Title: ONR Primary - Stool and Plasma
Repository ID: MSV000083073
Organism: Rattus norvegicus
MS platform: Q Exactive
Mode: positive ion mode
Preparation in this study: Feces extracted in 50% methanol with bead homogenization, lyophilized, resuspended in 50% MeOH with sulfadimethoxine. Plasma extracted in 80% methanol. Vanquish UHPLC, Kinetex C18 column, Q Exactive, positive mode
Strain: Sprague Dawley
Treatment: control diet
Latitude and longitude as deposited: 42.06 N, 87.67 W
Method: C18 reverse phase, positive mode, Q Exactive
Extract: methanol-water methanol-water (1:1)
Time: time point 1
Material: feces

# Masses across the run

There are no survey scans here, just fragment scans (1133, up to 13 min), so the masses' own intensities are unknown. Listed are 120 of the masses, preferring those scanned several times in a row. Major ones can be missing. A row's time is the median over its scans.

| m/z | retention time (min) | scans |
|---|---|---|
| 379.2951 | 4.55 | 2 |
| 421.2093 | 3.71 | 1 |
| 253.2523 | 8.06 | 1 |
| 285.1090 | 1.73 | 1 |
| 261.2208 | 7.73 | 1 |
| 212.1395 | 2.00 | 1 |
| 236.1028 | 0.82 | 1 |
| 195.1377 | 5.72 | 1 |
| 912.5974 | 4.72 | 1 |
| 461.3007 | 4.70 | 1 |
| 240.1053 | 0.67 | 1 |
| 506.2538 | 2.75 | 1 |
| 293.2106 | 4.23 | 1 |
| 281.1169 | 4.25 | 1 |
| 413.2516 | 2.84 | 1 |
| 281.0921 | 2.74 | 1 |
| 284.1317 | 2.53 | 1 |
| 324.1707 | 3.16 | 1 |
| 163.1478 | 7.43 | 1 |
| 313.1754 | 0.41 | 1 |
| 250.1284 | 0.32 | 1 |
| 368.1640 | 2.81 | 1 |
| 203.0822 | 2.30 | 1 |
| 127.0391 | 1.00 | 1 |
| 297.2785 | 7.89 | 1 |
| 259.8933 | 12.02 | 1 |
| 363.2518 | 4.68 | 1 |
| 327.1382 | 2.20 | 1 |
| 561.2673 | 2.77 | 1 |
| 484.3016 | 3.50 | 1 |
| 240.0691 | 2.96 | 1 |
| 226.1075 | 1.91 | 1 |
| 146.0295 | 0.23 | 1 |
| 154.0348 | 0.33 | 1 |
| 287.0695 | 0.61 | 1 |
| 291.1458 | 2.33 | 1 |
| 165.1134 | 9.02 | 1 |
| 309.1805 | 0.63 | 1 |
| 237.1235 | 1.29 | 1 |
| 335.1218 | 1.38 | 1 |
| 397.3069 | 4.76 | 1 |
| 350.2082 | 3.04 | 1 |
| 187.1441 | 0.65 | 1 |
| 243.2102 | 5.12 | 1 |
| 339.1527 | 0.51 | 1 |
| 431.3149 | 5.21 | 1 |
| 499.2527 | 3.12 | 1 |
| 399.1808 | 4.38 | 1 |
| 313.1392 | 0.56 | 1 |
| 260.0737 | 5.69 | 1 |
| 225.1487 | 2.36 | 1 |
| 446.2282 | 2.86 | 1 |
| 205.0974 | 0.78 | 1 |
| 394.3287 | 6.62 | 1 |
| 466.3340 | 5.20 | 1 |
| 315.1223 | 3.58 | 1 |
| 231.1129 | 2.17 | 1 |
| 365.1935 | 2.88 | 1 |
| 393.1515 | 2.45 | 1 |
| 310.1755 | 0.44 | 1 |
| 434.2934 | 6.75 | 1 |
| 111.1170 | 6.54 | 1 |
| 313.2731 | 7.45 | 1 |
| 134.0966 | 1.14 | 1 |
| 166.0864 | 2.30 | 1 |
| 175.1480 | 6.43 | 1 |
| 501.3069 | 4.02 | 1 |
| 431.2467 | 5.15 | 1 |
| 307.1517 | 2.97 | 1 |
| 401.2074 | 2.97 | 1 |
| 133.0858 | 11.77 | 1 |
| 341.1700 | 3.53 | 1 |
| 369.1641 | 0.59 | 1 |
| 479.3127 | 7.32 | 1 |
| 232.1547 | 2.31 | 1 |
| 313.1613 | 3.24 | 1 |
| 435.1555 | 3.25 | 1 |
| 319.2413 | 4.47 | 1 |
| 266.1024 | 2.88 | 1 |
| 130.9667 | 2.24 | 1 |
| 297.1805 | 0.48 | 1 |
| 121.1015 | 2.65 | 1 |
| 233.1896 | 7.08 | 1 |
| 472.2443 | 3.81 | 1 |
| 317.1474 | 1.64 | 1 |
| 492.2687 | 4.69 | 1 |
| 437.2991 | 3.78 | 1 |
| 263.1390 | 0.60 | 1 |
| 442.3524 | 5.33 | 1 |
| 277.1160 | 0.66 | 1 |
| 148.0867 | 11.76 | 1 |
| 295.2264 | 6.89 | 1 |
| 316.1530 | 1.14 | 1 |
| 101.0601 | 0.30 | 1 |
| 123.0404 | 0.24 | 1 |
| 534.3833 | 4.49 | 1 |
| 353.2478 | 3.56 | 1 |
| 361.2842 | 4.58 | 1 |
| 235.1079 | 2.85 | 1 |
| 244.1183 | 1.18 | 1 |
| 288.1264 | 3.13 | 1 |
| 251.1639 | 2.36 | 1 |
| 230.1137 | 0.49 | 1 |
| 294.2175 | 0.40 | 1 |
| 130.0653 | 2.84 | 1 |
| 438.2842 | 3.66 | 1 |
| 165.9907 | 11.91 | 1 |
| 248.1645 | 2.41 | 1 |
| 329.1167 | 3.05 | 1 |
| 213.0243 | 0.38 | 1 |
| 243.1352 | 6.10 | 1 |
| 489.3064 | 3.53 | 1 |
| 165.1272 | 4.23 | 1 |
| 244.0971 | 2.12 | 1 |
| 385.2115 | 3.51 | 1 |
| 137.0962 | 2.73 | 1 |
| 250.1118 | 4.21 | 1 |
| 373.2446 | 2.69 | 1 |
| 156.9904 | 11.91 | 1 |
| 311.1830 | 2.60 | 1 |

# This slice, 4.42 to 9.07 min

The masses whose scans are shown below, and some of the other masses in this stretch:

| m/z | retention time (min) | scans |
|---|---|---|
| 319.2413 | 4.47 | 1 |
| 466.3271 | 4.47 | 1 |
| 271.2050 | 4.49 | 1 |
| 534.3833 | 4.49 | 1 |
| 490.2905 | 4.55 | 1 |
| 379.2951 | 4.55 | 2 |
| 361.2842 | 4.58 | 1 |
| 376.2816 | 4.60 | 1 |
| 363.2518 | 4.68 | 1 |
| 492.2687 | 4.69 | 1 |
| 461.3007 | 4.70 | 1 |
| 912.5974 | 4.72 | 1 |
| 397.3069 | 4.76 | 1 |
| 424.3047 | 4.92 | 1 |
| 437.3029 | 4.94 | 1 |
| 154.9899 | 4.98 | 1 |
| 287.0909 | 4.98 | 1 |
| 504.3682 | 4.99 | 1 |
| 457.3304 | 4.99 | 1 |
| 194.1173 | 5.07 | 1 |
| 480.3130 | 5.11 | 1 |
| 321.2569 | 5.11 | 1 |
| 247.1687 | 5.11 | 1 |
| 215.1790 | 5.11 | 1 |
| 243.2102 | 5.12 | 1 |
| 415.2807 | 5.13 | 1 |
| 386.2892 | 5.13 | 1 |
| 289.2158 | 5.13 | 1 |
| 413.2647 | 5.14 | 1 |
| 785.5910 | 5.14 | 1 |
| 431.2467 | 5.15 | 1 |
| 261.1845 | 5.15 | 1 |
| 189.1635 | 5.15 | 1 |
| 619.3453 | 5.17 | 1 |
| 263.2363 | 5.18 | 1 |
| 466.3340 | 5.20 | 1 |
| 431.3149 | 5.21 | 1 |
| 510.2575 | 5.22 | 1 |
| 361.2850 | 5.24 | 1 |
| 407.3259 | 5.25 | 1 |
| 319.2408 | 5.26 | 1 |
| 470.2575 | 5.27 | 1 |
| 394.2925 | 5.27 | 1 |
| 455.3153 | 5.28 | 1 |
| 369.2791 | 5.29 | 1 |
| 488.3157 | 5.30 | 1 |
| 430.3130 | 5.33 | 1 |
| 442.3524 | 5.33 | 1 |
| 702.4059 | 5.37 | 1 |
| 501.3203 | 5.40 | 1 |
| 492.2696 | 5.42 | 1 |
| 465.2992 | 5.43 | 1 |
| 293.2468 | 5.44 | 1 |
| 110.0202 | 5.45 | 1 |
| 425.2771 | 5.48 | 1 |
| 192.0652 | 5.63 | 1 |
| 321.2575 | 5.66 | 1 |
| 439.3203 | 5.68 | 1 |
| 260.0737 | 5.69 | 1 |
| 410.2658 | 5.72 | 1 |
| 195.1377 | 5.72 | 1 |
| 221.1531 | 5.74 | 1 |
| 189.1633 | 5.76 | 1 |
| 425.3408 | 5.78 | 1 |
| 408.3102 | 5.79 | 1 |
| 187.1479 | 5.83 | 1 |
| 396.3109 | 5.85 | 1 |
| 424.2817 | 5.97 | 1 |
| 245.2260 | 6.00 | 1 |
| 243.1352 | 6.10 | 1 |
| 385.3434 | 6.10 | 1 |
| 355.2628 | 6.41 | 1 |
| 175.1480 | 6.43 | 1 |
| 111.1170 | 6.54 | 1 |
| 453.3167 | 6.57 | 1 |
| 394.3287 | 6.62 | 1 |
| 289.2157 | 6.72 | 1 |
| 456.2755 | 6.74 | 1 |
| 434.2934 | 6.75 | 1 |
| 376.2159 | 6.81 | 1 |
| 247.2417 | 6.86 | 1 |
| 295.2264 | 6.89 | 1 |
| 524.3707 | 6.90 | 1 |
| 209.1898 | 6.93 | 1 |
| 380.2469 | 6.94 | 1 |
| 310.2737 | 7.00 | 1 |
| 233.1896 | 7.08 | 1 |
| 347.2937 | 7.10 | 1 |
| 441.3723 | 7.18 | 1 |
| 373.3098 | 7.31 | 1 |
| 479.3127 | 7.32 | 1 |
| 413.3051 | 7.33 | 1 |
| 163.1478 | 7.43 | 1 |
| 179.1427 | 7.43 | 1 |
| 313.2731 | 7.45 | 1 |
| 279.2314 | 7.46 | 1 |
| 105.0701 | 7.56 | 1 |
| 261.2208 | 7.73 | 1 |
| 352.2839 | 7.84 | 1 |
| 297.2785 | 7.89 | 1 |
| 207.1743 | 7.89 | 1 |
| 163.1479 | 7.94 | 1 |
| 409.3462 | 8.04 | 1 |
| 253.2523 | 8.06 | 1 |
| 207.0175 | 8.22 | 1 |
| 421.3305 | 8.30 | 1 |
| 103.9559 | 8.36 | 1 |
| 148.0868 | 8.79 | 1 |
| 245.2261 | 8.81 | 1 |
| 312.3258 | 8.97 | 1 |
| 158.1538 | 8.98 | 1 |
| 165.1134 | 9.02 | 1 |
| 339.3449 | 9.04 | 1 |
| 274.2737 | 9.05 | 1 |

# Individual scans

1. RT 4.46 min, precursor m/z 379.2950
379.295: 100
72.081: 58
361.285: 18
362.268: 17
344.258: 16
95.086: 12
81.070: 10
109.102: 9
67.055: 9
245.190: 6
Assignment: Ion C22H39N2O3+, likely [M+H]+ of C22H38N2O3; structure open.
Peaks:
67.055 C5H7+
72.081 C4H10N+
81.070 C6H9+
95.086 C7H11+
109.102 C8H13+
245.190 C17H25O+
344.258 C22H34NO2+
361.285 C22H37N2O2+
379.295 C22H39N2O3+ (precursor)

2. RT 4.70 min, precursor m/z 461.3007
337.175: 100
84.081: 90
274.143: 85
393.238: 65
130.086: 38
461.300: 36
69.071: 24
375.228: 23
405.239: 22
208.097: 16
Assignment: Ion C26H41N2O5+, likely [M+H]+ of C26H40N2O5; structure open.
Peaks:
69.071 C5H9+
84.081 C5H10N+
130.086 C6H12NO2+
208.097 C11H14NO3+
274.143 C16H20NO3+
337.175 C17H25N2O5+
375.228 C21H31N2O4+
393.238 C21H33N2O5+
405.239 C22H33N2O5+
461.300 C26H41N2O5+ (precursor)

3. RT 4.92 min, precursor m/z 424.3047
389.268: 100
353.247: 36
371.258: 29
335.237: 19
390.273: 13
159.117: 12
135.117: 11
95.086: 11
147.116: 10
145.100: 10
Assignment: [M+NH4]+ of C24H38O5; probably CC(CCC(=O)O)C1CCC2C3C(=O)C(O)C4CC(O)CCC4(C)C3CCC12C or a near isomer. Likely class: Steroids and steroid derivatives.
Structure candidates for C24H38O5 [M+NH4]+, most likely first:
CC(CCC(=O)O)C1CCC2C3C(=O)C(O)C4CC(O)CCC4(C)C3CCC12C (0.14)
other (0.86)
Peaks:
95.086 C7H11+
135.117 C10H15+
147.116 C11H15+
159.117 C12H15+
335.237 C24H31O+
353.247 C24H33O2+
371.258 C24H35O3+
389.268 C24H37O4+

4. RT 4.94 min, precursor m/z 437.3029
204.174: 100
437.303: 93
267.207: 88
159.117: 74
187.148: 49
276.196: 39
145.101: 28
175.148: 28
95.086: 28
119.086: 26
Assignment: Low-mass fragments fit 159.117 C12H15+, 145.101 C11H13+, 119.086 C9H11+, 95.086 C7H11+.

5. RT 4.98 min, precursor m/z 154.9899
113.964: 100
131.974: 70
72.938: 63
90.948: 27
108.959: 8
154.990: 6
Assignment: Likely inorganic or metal-containing ion.

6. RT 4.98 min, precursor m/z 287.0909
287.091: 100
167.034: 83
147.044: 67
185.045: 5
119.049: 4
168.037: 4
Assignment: Likely Sakuranetin, COc1cc(O)c2c(c1)OC(c1ccc(O)cc1)CC2=O (C16H14O5, [M+H]+). Likely class: Flavonoids.
Structure candidates for C16H14O5 [M+H]+, most likely first:
Sakuranetin, COc1cc(O)c2c(c1)OC(c1ccc(O)cc1)CC2=O (0.74)
other (0.26)
Peaks:
119.049 C8H7O+
147.044 C9H7O2+
167.034 C8H7O4+
185.045 C8H9O5+
287.091 C16H15O5+ (precursor)

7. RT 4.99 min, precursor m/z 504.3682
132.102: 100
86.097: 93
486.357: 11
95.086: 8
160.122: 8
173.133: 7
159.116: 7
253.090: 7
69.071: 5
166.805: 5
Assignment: Composition C30H50NO5+; not identified further.
Peaks:
86.097 C5H12N+
95.086 C7H11+
132.102 C6H14NO2+
159.116 C12H15+
173.133 C13H17+
486.357 C30H48NO4+

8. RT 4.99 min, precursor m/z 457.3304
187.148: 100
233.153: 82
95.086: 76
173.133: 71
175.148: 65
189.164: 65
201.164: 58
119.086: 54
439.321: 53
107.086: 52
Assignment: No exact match. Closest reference: Asiatic Acid, CC1CCC2(C(=O)O)CCC3(C)C(=CCC4C5(C)CC(O)C(O)C(C)(CO)C5CCC43C)C2C1C ([M+H-H2O]+ 471.3469), shifted by -14.0157 (-CH2). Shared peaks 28, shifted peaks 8. That gives C29H45O4+. Treat the relationship as a lead only.
Peaks:
95.086 C7H11+
107.086 C8H11+
119.086 C9H11+
173.133 C13H17+
175.148 C13H19+
187.148 C14H19+
189.164 C14H21+
201.164 C15H21+
233.153 C15H21O2+
439.321 C29H43O3+

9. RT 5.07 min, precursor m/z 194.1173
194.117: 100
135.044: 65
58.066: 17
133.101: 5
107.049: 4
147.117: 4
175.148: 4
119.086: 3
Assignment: Tentatively (4-carboxyphenyl)methyl-trimethylazanium, C[N+](C)(C)Cc1ccc(C(=O)O)cc1 (C11H16NO2, [M]+).
Structure candidates for C11H16NO2 [M]+, most likely first:
(4-carboxyphenyl)methyl-trimethylazanium, C[N+](C)(C)Cc1ccc(C(=O)O)cc1 (0.56)
(3-carboxyphenyl)methyl-trimethylazanium, C[N+](C)(C)Cc1cccc(C(=O)O)c1 (0.06)
other (0.38)
Peaks:
58.066 C3H8N+
107.049 C7H7O+
119.086 C9H11+
133.101 C10H13+
135.044 C8H7O2+
194.117 C11H16NO2+ (precursor)

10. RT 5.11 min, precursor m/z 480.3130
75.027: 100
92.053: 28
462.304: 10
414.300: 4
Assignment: [M+H]+ of C27H45NO4S; a weak lead is CSCCNC(=O)CCC(C)C1CCC2C3C(=O)CC4CC(O)CCC4(C)C3CC(O)C12C or something close to it.
Structure candidates for C27H45NO4S [M+H]+, most likely first:
CSCCNC(=O)CCC(C)C1CCC2C3C(=O)CC4CC(O)CCC4(C)C3CC(O)C12C (0.32)
other (0.68)
Peaks:
75.027 C3H7S+
92.053 C3H10NS+
414.300 C26H40NO3+
462.304 C27H44NO3S+

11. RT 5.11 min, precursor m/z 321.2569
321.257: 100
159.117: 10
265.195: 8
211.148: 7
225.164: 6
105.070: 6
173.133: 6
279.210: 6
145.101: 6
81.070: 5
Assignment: Ion formula probably C24H33+. This scan alone may not settle the call.
Structure candidates for C24H36O2 [M+H-2H2O]+, most likely first:
CC12CCC(O)CC1=CC(O)C1C2CCC2(C)C(C3=CCCC3)CCC12 (0.26)
CC#CC(C)(O)C1CCC2C3CC=C4CC(O)CCC4(C)C3CCC21C (0.05)
CC12CCC(C3=CCCC3)CC1=CC(O)C1C2CCC2(C)C(O)CCC12 (0.05)
C=CCC1(O)CC2C3CC=C4CC(O)CCC4(C)C3CCC2(C)C1=CC (0.03)
other (0.61)
Peaks:
81.070 C6H9+
105.070 C8H9+
145.101 C11H13+
159.117 C12H15+
173.133 C13H17+
211.148 C16H19+
225.164 C17H21+
265.195 C20H25+
279.210 C21H27+
321.257 C24H33+ (precursor)

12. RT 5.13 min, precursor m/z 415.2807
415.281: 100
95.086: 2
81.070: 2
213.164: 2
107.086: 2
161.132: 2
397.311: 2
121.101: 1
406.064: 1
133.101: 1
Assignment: [M+Na]+ of C24H40O4; a weak lead is ChenoDeoxyCholic acid, CC(CCC(=O)O)C1CCC2C3C(O)CC4CC(O)CCC4(C)C3CCC12C or something close to it. Likely class: Steroids and steroid derivatives.
Peaks:
81.070 C6H9+
95.086 C7H11+
107.086 C8H11+
121.101 C9H13+
133.101 C10H13+
161.132 C12H17+
213.164 C16H21+
415.281 C24H40NaO4+ (precursor)

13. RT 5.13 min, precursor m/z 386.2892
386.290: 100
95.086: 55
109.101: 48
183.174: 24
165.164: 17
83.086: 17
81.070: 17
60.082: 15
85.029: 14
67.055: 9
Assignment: Composition C21H40NO5+; not identified further.
Peaks:
60.082 C3H10N+
67.055 C5H7+
81.070 C6H9+
83.086 C6H11+
85.029 C4H5O2+
95.086 C7H11+
109.101 C8H13+
165.164 C12H21+
183.174 C12H23O+
386.290 C21H40NO5+ (precursor)

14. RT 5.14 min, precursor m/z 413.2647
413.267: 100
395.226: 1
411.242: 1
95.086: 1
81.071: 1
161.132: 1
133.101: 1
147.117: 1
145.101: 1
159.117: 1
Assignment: Composition C24H38NaO4+; not identified further. This scan alone may not settle the call.
Peaks:
81.071 C6H9+
95.086 C7H11+
133.101 C10H13+
145.101 C11H13+
147.117 C11H15+
159.117 C12H15+
161.132 C12H17+
413.267 C24H38NaO4+ (precursor)

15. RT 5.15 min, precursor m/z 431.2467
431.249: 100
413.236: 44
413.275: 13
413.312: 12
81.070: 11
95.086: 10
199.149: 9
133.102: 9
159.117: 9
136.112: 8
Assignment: Low-mass fragments fit 159.117 C12H15+, 136.112 C9H14N+, 133.102 C10H13+, 95.086 C7H11+, 81.070 C6H9+.

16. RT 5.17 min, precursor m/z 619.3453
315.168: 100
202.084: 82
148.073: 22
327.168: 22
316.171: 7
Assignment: Likely Stercobilinogen, CCC1C(=O)NC(Cc2[nH]c(Cc3[nH]c(CC4NC(=O)C(C)C4CC)c(C)c3CCC(=O)O)c(CCC(=O)O)c2C)C1C (C33H48N4O6, [M+Na]+).
Structure candidates for C33H48N4O6 [M+Na]+, most likely first:
Stercobilinogen, CCC1C(=O)NC(Cc2[nH]c(Cc3[nH]c(CC4NC(=O)C(C)C4CC)c(C)c3CCC(=O)O)c(CCC(=O)O)c2C)C1C (0.77)
other (0.23)
Peaks:
148.073 C7H11NNaO+
202.084 C10H13NNaO2+

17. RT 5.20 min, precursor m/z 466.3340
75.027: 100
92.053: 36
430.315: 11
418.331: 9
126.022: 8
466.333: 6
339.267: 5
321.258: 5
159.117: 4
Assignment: [M+H]+ of C27H47NO3S; a weak lead is CSCCNC(=O)CCC(C)C1CCC2C3CCC4CC(O)CCC4(C)C3CC(O)C12C or something close to it.
Structure candidates for C27H47NO3S [M+H]+, most likely first:
CSCCNC(=O)CCC(C)C1CCC2C3CCC4CC(O)CCC4(C)C3CC(O)C12C (0.31)
CSCCNC(=O)CCC(C)C1CCC2C3C(O)CC4CC(O)CCC4(C)C3CCC12C (0.19)
other (0.50)
Peaks:
75.027 C3H7S+
92.053 C3H10NS+
126.022 C2H8NO3S+
159.117 C12H15+
321.258 C24H33+
418.331 C26H44NO3+
430.315 C27H44NOS+
466.333 C27H48NO3S+ (precursor)

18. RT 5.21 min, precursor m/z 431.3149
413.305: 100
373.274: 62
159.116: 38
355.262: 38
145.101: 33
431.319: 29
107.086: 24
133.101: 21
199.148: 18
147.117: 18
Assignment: [M+H-2H2O]+ of C27H46O6; probably CC(CCCC(CO)C(=O)O)C1CCC2C3C(O)CC4CC(O)CCC4(C)C3CC(O)C12C or a near isomer.
Structure candidates for C27H46O6 [M+H-2H2O]+, most likely first:
CC(CCCC(CO)C(=O)O)C1CCC2C3C(O)CC4CC(O)CCC4(C)C3CC(O)C12C (0.31)
CC(CCC(O)C(C)C(=O)O)C1CCC2C3C(O)CC4CC(O)CCC4(C)C3CC(O)C12C (0.07)
CC(CC(O)CC(C)C1CCC2C3C(O)CC4CC(O)CCC4(C)C3CC(O)C12C)C(=O)O (0.04)
other (0.58)
Peaks:
107.086 C8H11+
133.101 C10H13+
145.101 C11H13+
147.117 C11H15+
159.116 C12H15+
199.148 C15H19+
373.274 C24H37O3+
413.305 C27H41O3+
431.319 C27H43O4+ (precursor)

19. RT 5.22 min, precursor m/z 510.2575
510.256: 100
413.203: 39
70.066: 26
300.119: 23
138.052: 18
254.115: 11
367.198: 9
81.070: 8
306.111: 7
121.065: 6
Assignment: Ion C26H37N3NaO6+, likely [M+Na]+ of C26H37N3O6; structure open.
Peaks:
70.066 C4H8N+
81.070 C6H9+
121.065 C8H9O+
138.052 C5H9NNaO2+
300.119 C12H18N3O6+
306.111 C17H17NNaO3+
510.256 C26H37N3NaO6+ (precursor)

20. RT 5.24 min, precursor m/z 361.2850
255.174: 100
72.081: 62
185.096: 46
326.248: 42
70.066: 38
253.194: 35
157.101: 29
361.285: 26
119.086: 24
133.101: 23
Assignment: Ranked ion formulas (unconfirmed): C22H37N2O2+, score 0.84. The first would be C22H36N2O2 as [M+H]+. Under C22H37N2O2+: assigned ions: 326.248 C22H32NO+, 185.096 C13H13O+, 157.101 C12H13+, 133.101 C10H13+, 119.086 C9H11+, 72.081 C4H10N+, 70.066 C4H8N+. Precursor loses H2O + NH3 to 326.248.

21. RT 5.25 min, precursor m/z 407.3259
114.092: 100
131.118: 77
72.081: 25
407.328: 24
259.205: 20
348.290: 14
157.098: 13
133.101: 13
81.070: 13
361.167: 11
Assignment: Composition C24H43N2O3+; not identified further.
Peaks:
72.081 C4H10N+
81.070 C6H9+
114.092 C6H12NO+
131.118 C6H15N2O+
133.101 C10H13+
157.098 C7H13N2O2+
348.290 C22H38NO2+
407.328 C24H43N2O3+ (precursor)

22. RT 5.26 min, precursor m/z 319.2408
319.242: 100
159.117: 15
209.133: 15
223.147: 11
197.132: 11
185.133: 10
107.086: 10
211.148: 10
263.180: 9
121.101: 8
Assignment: Ion formula probably C24H31+.
Peaks:
107.086 C8H11+
121.101 C9H13+
159.117 C12H15+
185.133 C14H17+
197.132 C15H17+
209.133 C16H17+
211.148 C16H19+
223.147 C17H19+
263.180 C20H23+
319.242 C24H31+ (precursor)

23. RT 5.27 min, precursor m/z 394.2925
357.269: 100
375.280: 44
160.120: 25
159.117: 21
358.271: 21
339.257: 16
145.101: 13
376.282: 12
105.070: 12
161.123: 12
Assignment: Low-mass fragments fit 159.117 C12H15+, 145.101 C11H13+, 105.070 C8H9+.

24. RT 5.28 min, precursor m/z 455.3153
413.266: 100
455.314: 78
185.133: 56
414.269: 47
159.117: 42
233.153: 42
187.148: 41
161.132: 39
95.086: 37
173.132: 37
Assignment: Composition C29H43O4+; not identified further.
Structure candidates for C29H42O4 [M+H]+, most likely first:
C=C1CCC2(C(=O)O)CCC3(C)C(=CCC4C5(C)CCC(O)C(C)(C=O)C5CCC43C)C2C1 (0.06)
C=C1C(O)C(O)CC2(C)C1CCC1(C)C2C=CC2=C3CC(C)(C)CCC3(C(=O)O)CCC21C (0.04)
other (0.90)
Peaks:
95.086 C7H11+
159.117 C12H15+
161.132 C12H17+
173.132 C13H17+
185.133 C14H17+
187.148 C14H19+
233.153 C15H21O2+
455.314 C29H43O4+ (precursor)

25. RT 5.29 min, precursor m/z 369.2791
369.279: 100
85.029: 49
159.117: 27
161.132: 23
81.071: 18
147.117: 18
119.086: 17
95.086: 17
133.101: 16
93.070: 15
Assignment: Ion C25H37O2+, likely [M+H-2H2O]+ of C25H40O4; structure open. Likely class: Steroids and steroid derivatives.
Peaks:
81.071 C6H9+
85.029 C4H5O2+
93.070 C7H9+
95.086 C7H11+
119.086 C9H11+
133.101 C10H13+
147.117 C11H15+
159.117 C12H15+
161.132 C12H17+
369.279 C25H37O2+ (precursor)

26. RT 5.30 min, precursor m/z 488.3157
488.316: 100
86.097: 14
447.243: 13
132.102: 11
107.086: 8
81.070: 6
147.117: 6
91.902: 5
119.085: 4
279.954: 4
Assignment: [M+Na]+ of C27H47NO3S; a weak lead is CSCCNC(=O)CCC(C)C1CCC2C3CCC4CC(O)CCC4(C)C3CC(O)C12C or something close to it. Likely class: Steroids and steroid derivatives. This ion alone may not settle the call.
Peaks:
81.070 C6H9+
86.097 C5H12N+
107.086 C8H11+
119.085 C9H11+
132.102 C6H14NO2+
147.117 C11H15+
488.316 C27H47NNaO3S+ (precursor)

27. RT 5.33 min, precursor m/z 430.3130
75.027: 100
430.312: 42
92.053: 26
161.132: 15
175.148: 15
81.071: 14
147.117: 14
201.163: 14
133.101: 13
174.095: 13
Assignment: Ion C27H44NOS+, likely [M+H-2H2O]+ of C27H47NO3S; structure open.
Structure candidates for C27H47NO3S [M+H-2H2O]+, most likely first:
CSCCNC(=O)CCC(C)C1CCC2C3C(O)CC4CC(O)CCC4(C)C3CCC12C (0.24)
CSCCNC(=O)CCC(C)C1CCC2C3CC(O)C4CC(O)CCC4(C)C3CCC12C (in silico) (0.11)
CSCCNC(=O)CCC(C)C1CCC2C3CCC4CC(O)CCC4(C)C3CC(O)C12C (0.04)
other (0.61)
Peaks:
75.027 C3H7S+
81.071 C6H9+
92.053 C3H10NS+
133.101 C10H13+
147.117 C11H15+
161.132 C12H17+
174.095 C8H16NOS+
175.148 C13H19+
201.163 C15H21+
430.312 C27H44NOS+ (precursor)

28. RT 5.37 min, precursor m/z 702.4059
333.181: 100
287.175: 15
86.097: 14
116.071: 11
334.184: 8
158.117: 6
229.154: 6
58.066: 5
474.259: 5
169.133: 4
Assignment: Ion C36H56N5O9+, likely [M+H]+ of C36H55N5O9; structure open. Likely class: Carboxylic acids and derivatives.
Peaks:
58.066 C3H8N+
86.097 C5H12N+
116.071 C5H10NO2+
158.117 C8H16NO2+
169.133 C9H17N2O+
229.154 C11H21N2O3+
287.175 C17H23N2O2+
333.181 C18H25N2O4+
474.259 C25H36N3O6+

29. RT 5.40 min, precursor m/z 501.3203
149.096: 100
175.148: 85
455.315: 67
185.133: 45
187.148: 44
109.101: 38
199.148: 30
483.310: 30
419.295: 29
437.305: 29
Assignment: Composition C30H45O6+; not identified further. Likely class: Prenol lipids.
Peaks:
109.101 C8H13+
149.096 C10H13O+
175.148 C13H19+
185.133 C14H17+
187.148 C14H19+
199.148 C15H19+
419.295 C29H39O2+
437.305 C29H41O3+
455.315 C29H43O4+
483.310 C30H43O5+

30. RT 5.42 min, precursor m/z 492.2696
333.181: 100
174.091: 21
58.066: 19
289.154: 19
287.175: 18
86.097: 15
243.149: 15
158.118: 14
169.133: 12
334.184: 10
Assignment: Ion formula probably C25H38N3O7+.
Peaks:
58.066 C3H8N+
86.097 C5H12N+
158.118 C8H16NO2+
169.133 C9H17N2O+
174.091 C11H12NO+
243.149 C15H19N2O+
287.175 C17H23N2O2+
333.181 C18H25N2O4+

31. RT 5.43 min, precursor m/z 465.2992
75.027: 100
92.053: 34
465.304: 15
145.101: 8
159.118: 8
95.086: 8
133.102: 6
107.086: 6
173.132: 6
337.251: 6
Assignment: Low-mass fragments fit 159.118 C12H15+, 145.101 C11H13+, 133.102 C10H13+, 107.086 C8H11+, 95.086 C7H11+.

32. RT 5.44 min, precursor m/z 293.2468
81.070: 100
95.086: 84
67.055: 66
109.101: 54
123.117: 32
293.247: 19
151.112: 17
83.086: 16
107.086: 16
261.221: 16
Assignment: Tentatively the lipid FA 18:3 methyl ester (C19H32O2, [M+H]+).
Peaks:
67.055 C5H7+
81.070 C6H9+
83.086 C6H11+
95.086 C7H11+
107.086 C8H11+
109.101 C8H13+
123.117 C9H15+
151.112 C10H15O+
261.221 C18H29O+
293.247 C19H33O2+ (precursor)

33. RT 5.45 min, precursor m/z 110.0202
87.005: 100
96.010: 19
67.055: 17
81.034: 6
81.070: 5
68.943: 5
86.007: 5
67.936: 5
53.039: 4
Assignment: Likely inorganic or metal-containing ion. This scan alone may not settle the call.

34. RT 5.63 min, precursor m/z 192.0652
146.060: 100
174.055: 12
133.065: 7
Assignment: Likely (2-oxo-2,3-dihydro-1H-indol-3-yl)acetic acid, O=C(O)CC1C(O)=Nc2ccccc21 (C10H9NO3, [M+H]+).
Structure candidates for C10H9NO3 [M+H]+, most likely first:
(2-oxo-2,3-dihydro-1H-indol-3-yl)acetic acid, O=C(O)CC1C(O)=Nc2ccccc21 (0.77)
4-hydroxy-1,2-dihydroquinoline-2-carboxylic acid, O=C(O)C1C=C(O)c2ccccc2N1 (0.03)
other (0.20)
Peaks:
133.065 C9H9O+
146.060 C9H8NO+
174.055 C10H8NO2+

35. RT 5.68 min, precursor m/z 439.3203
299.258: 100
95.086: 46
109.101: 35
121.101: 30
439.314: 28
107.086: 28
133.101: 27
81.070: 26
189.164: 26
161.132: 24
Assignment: Ion formula probably C29H43O3+.
Peaks:
81.070 C6H9+
95.086 C7H11+
107.086 C8H11+
109.101 C8H13+
121.101 C9H13+
133.101 C10H13+
161.132 C12H17+
189.164 C14H21+
299.258 C18H35O3+

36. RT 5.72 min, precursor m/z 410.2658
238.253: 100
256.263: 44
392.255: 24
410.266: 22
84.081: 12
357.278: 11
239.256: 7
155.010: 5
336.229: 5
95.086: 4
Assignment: [M+H]+ of LPE O-14:1, C19H40NO6P.
Peaks:
84.081 C5H10N+
95.086 C7H11+
155.010 C3H8O5P+
238.253 C16H32N+
256.263 C16H34NO+
336.229 C16H35NO4P+
392.255 C19H39NO5P+
410.266 C19H41NO6P+ (precursor)

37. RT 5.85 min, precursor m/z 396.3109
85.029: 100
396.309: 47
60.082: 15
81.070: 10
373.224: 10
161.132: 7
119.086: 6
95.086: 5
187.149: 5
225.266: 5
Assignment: Composition C23H42NO4+; not identified further. Likely class: Fatty Acyls.
Peaks:
60.082 C3H10N+
81.070 C6H9+
85.029 C4H5O2+
95.086 C7H11+
119.086 C9H11+
161.132 C12H17+
187.149 C14H19+
396.309 C23H42NO4+ (precursor)

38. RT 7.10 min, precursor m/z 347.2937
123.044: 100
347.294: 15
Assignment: Ion formula probably C23H39O2+.
Peaks:
123.044 C7H7O2+
347.294 C23H39O2+ (precursor)

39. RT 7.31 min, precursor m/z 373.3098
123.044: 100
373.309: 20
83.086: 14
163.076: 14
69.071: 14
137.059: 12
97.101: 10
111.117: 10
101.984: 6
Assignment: Ion formula probably C25H41O2+. This ion alone may not settle the call.
Peaks:
69.071 C5H9+
83.086 C6H11+
97.101 C7H13+
111.117 C8H15+
123.044 C7H7O2+
137.059 C8H9O2+
163.076 C10H11O2+
373.309 C25H41O2+ (precursor)

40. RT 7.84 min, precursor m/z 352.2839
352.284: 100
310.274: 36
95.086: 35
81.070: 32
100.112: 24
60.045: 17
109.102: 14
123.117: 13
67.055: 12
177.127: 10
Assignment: Composition C21H38NO3+; not identified further.
Peaks:
60.045 C2H6NO+
67.055 C5H7+
81.070 C6H9+
95.086 C7H11+
100.112 C6H14N+
109.102 C8H13+
123.117 C9H15+
177.127 C12H17O+
310.274 C19H36NO2+
352.284 C21H38NO3+ (precursor)

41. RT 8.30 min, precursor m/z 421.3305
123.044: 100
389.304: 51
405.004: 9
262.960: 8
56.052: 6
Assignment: Composition C26H45O4+; not identified further.
Peaks:
123.044 C7H7O2+

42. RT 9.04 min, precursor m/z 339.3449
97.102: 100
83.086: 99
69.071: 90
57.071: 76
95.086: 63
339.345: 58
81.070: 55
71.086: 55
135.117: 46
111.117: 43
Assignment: Tentatively the lipid FA 22:1 amide (C22H43NO, [M+H]+). The selected precursor is its M+1 isotope peak.

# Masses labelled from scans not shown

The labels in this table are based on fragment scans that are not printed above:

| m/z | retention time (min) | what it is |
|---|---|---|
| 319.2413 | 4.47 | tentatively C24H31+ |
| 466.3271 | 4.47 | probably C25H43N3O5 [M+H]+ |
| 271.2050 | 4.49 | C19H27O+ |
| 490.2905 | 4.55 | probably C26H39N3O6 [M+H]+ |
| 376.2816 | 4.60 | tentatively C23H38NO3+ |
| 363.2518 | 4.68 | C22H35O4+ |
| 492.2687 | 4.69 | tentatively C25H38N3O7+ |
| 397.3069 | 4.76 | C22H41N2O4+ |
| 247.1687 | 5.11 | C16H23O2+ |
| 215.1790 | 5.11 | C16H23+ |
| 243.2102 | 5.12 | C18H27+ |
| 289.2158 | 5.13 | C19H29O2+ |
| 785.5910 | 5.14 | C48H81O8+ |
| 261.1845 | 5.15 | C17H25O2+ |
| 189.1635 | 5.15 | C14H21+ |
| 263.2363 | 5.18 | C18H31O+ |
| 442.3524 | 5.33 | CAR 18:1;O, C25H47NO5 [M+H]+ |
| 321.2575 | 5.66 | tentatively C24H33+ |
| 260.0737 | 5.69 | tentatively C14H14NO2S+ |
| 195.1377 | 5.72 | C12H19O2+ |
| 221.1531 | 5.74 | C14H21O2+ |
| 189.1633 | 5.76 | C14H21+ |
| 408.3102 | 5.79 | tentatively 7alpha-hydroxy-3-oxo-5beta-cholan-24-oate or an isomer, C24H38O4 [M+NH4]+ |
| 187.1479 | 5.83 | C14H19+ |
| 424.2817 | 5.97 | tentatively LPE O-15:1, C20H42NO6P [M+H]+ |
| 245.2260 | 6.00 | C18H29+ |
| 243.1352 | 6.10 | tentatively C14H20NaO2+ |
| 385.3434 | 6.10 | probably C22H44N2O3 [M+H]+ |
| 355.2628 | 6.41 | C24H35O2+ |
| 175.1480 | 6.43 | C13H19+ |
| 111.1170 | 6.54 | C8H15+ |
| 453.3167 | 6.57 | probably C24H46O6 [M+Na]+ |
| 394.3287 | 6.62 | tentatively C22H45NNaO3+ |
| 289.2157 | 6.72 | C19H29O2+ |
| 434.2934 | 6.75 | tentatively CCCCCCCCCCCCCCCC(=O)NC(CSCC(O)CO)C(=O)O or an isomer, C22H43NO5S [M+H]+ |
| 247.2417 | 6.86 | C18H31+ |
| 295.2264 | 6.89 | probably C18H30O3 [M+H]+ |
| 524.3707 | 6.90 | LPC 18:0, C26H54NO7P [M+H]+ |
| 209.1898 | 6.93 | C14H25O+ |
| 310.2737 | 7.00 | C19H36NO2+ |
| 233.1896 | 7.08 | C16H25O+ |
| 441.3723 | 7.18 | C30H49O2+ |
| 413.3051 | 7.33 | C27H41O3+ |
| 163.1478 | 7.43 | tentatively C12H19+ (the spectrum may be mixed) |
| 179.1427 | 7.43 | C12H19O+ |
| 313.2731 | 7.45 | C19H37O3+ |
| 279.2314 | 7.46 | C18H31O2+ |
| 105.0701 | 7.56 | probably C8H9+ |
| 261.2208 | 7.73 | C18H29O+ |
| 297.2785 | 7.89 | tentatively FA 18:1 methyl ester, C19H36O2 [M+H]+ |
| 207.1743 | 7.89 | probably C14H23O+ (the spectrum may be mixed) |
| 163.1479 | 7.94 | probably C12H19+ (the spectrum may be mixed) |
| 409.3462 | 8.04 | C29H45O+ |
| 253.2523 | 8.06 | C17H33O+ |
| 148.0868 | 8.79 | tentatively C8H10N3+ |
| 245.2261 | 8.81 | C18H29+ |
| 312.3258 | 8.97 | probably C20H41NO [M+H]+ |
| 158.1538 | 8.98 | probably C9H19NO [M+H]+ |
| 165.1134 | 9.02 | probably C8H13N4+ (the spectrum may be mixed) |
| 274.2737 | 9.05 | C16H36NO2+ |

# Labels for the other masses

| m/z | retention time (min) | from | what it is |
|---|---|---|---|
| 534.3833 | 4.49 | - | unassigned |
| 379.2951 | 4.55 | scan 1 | probably C22H38N2O3 [M+H]+ |
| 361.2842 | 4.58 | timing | probably [M+H-H2O]+ of the molecule that gives 379.2951 (C22H38N2O3) |
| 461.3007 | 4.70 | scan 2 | probably C26H40N2O5 [M+H]+ |
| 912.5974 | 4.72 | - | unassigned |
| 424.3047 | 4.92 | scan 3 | likely CC(CCC(=O)O)C1CCC2C3C(=O)C(O)C4CC(O)CCC4(C)C3CCC12C or an isomer, C24H38O5 [M+NH4]+ |
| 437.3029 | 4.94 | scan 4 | unassigned |
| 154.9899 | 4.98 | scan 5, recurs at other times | probably an inorganic or metal-containing ion (perhaps background, or a peak's tail) |
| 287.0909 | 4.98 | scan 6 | likely Sakuranetin, C16H14O5 [M+H]+ |
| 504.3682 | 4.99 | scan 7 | C30H50NO5+ |
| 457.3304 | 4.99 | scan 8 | C29H45O4+ |
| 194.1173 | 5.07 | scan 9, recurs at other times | tentatively (4-carboxyphenyl)methyl-trimethylazanium, C11H16NO2 [M]+, usually a lab contaminant (perhaps background, or a peak's tail) |
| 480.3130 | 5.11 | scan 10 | tentatively CSCCNC(=O)CCC(C)C1CCC2C3C(=O)CC4CC(O)CCC4(C)C3CC(O)C12C or an isomer, C27H45NO4S [M+H]+ |
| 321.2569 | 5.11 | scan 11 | tentatively C24H33+ |
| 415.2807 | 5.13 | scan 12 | tentatively ChenoDeoxyCholic acid or an isomer, C24H40O4 [M+Na]+ |
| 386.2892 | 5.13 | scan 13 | C21H40NO5+ |
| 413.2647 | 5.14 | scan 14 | probably C24H38NaO4+ |
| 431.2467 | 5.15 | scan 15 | unassigned |
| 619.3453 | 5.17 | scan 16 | likely Stercobilinogen, C33H48N4O6 [M+Na]+ |
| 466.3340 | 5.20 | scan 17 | tentatively CSCCNC(=O)CCC(C)C1CCC2C3CCC4CC(O)CCC4(C)C3CC(O)C12C or an isomer, C27H47NO3S [M+H]+ |
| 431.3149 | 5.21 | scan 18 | likely CC(CCCC(CO)C(=O)O)C1CCC2C3C(O)CC4CC(O)CCC4(C)C3CC(O)C12C or an isomer, C27H46O6 [M+H-2H2O]+ |
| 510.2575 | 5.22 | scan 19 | probably C26H37N3O6 [M+Na]+ |
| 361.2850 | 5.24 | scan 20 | unassigned |
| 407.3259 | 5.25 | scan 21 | C24H43N2O3+ |
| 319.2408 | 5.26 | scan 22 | tentatively C24H31+ |
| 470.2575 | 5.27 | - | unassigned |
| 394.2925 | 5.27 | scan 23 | unassigned |
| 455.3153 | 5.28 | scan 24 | C29H43O4+ |
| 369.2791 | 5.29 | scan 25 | probably C25H40O4 [M+H-2H2O]+ |
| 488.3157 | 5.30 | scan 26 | tentatively CSCCNC(=O)CCC(C)C1CCC2C3CCC4CC(O)CCC4(C)C3CC(O)C12C or an isomer, C27H47NO3S [M+Na]+ |
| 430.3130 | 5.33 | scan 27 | probably C27H47NO3S [M+H-2H2O]+ |
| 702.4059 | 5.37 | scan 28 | probably C36H55N5O9 [M+H]+ |
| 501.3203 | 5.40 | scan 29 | C30H45O6+ |
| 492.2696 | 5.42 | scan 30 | tentatively C25H38N3O7+ |
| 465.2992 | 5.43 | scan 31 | unassigned |
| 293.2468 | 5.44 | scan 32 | tentatively FA 18:3 methyl ester, C19H32O2 [M+H]+ |
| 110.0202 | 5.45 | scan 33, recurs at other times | probably an inorganic or metal-containing ion (perhaps background, or a peak's tail) |
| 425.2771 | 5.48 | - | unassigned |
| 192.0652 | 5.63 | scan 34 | likely (2-oxo-2,3-dihydro-1H-indol-3-yl)acetic acid, C10H9NO3 [M+H]+ |
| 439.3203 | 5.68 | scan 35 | tentatively C29H43O3+ |
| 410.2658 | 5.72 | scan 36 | LPE O-14:1, C19H40NO6P [M+H]+ |
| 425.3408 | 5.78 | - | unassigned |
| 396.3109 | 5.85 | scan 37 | C23H42NO4+ |
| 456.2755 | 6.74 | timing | probably [M+Na]+ of the molecule that gives 434.2934 (tentatively CCCCCCCCCCCCCCCC(=O)NC(CSCC(O)CO)C(=O)O or an isomer) |
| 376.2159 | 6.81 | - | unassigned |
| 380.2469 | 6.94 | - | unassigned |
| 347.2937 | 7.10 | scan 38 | tentatively C23H39O2+ |
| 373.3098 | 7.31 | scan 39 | tentatively C25H41O2+ |
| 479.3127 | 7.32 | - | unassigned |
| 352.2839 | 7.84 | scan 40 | C21H38NO3+ |
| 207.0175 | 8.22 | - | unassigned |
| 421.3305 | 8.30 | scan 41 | C26H45O4+ |
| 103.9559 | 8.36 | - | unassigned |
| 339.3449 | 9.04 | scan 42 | perhaps an isotope peak of C22H44NO+ |

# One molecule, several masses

- At 4.55 min, 2 masses probably come from one molecule, C22H38N2O3: 379.2951 [M+H]+ and 361.2842 [M+H-H2O]+.
- At 6.75 min, 2 masses probably come from one molecule, tentatively CCCCCCCCCCCCCCCC(=O)NC(CSCC(O)CO)C(=O)O or an isomer (C22H43NO5S): 434.2934 [M+H]+ and 456.2755 [M+Na]+.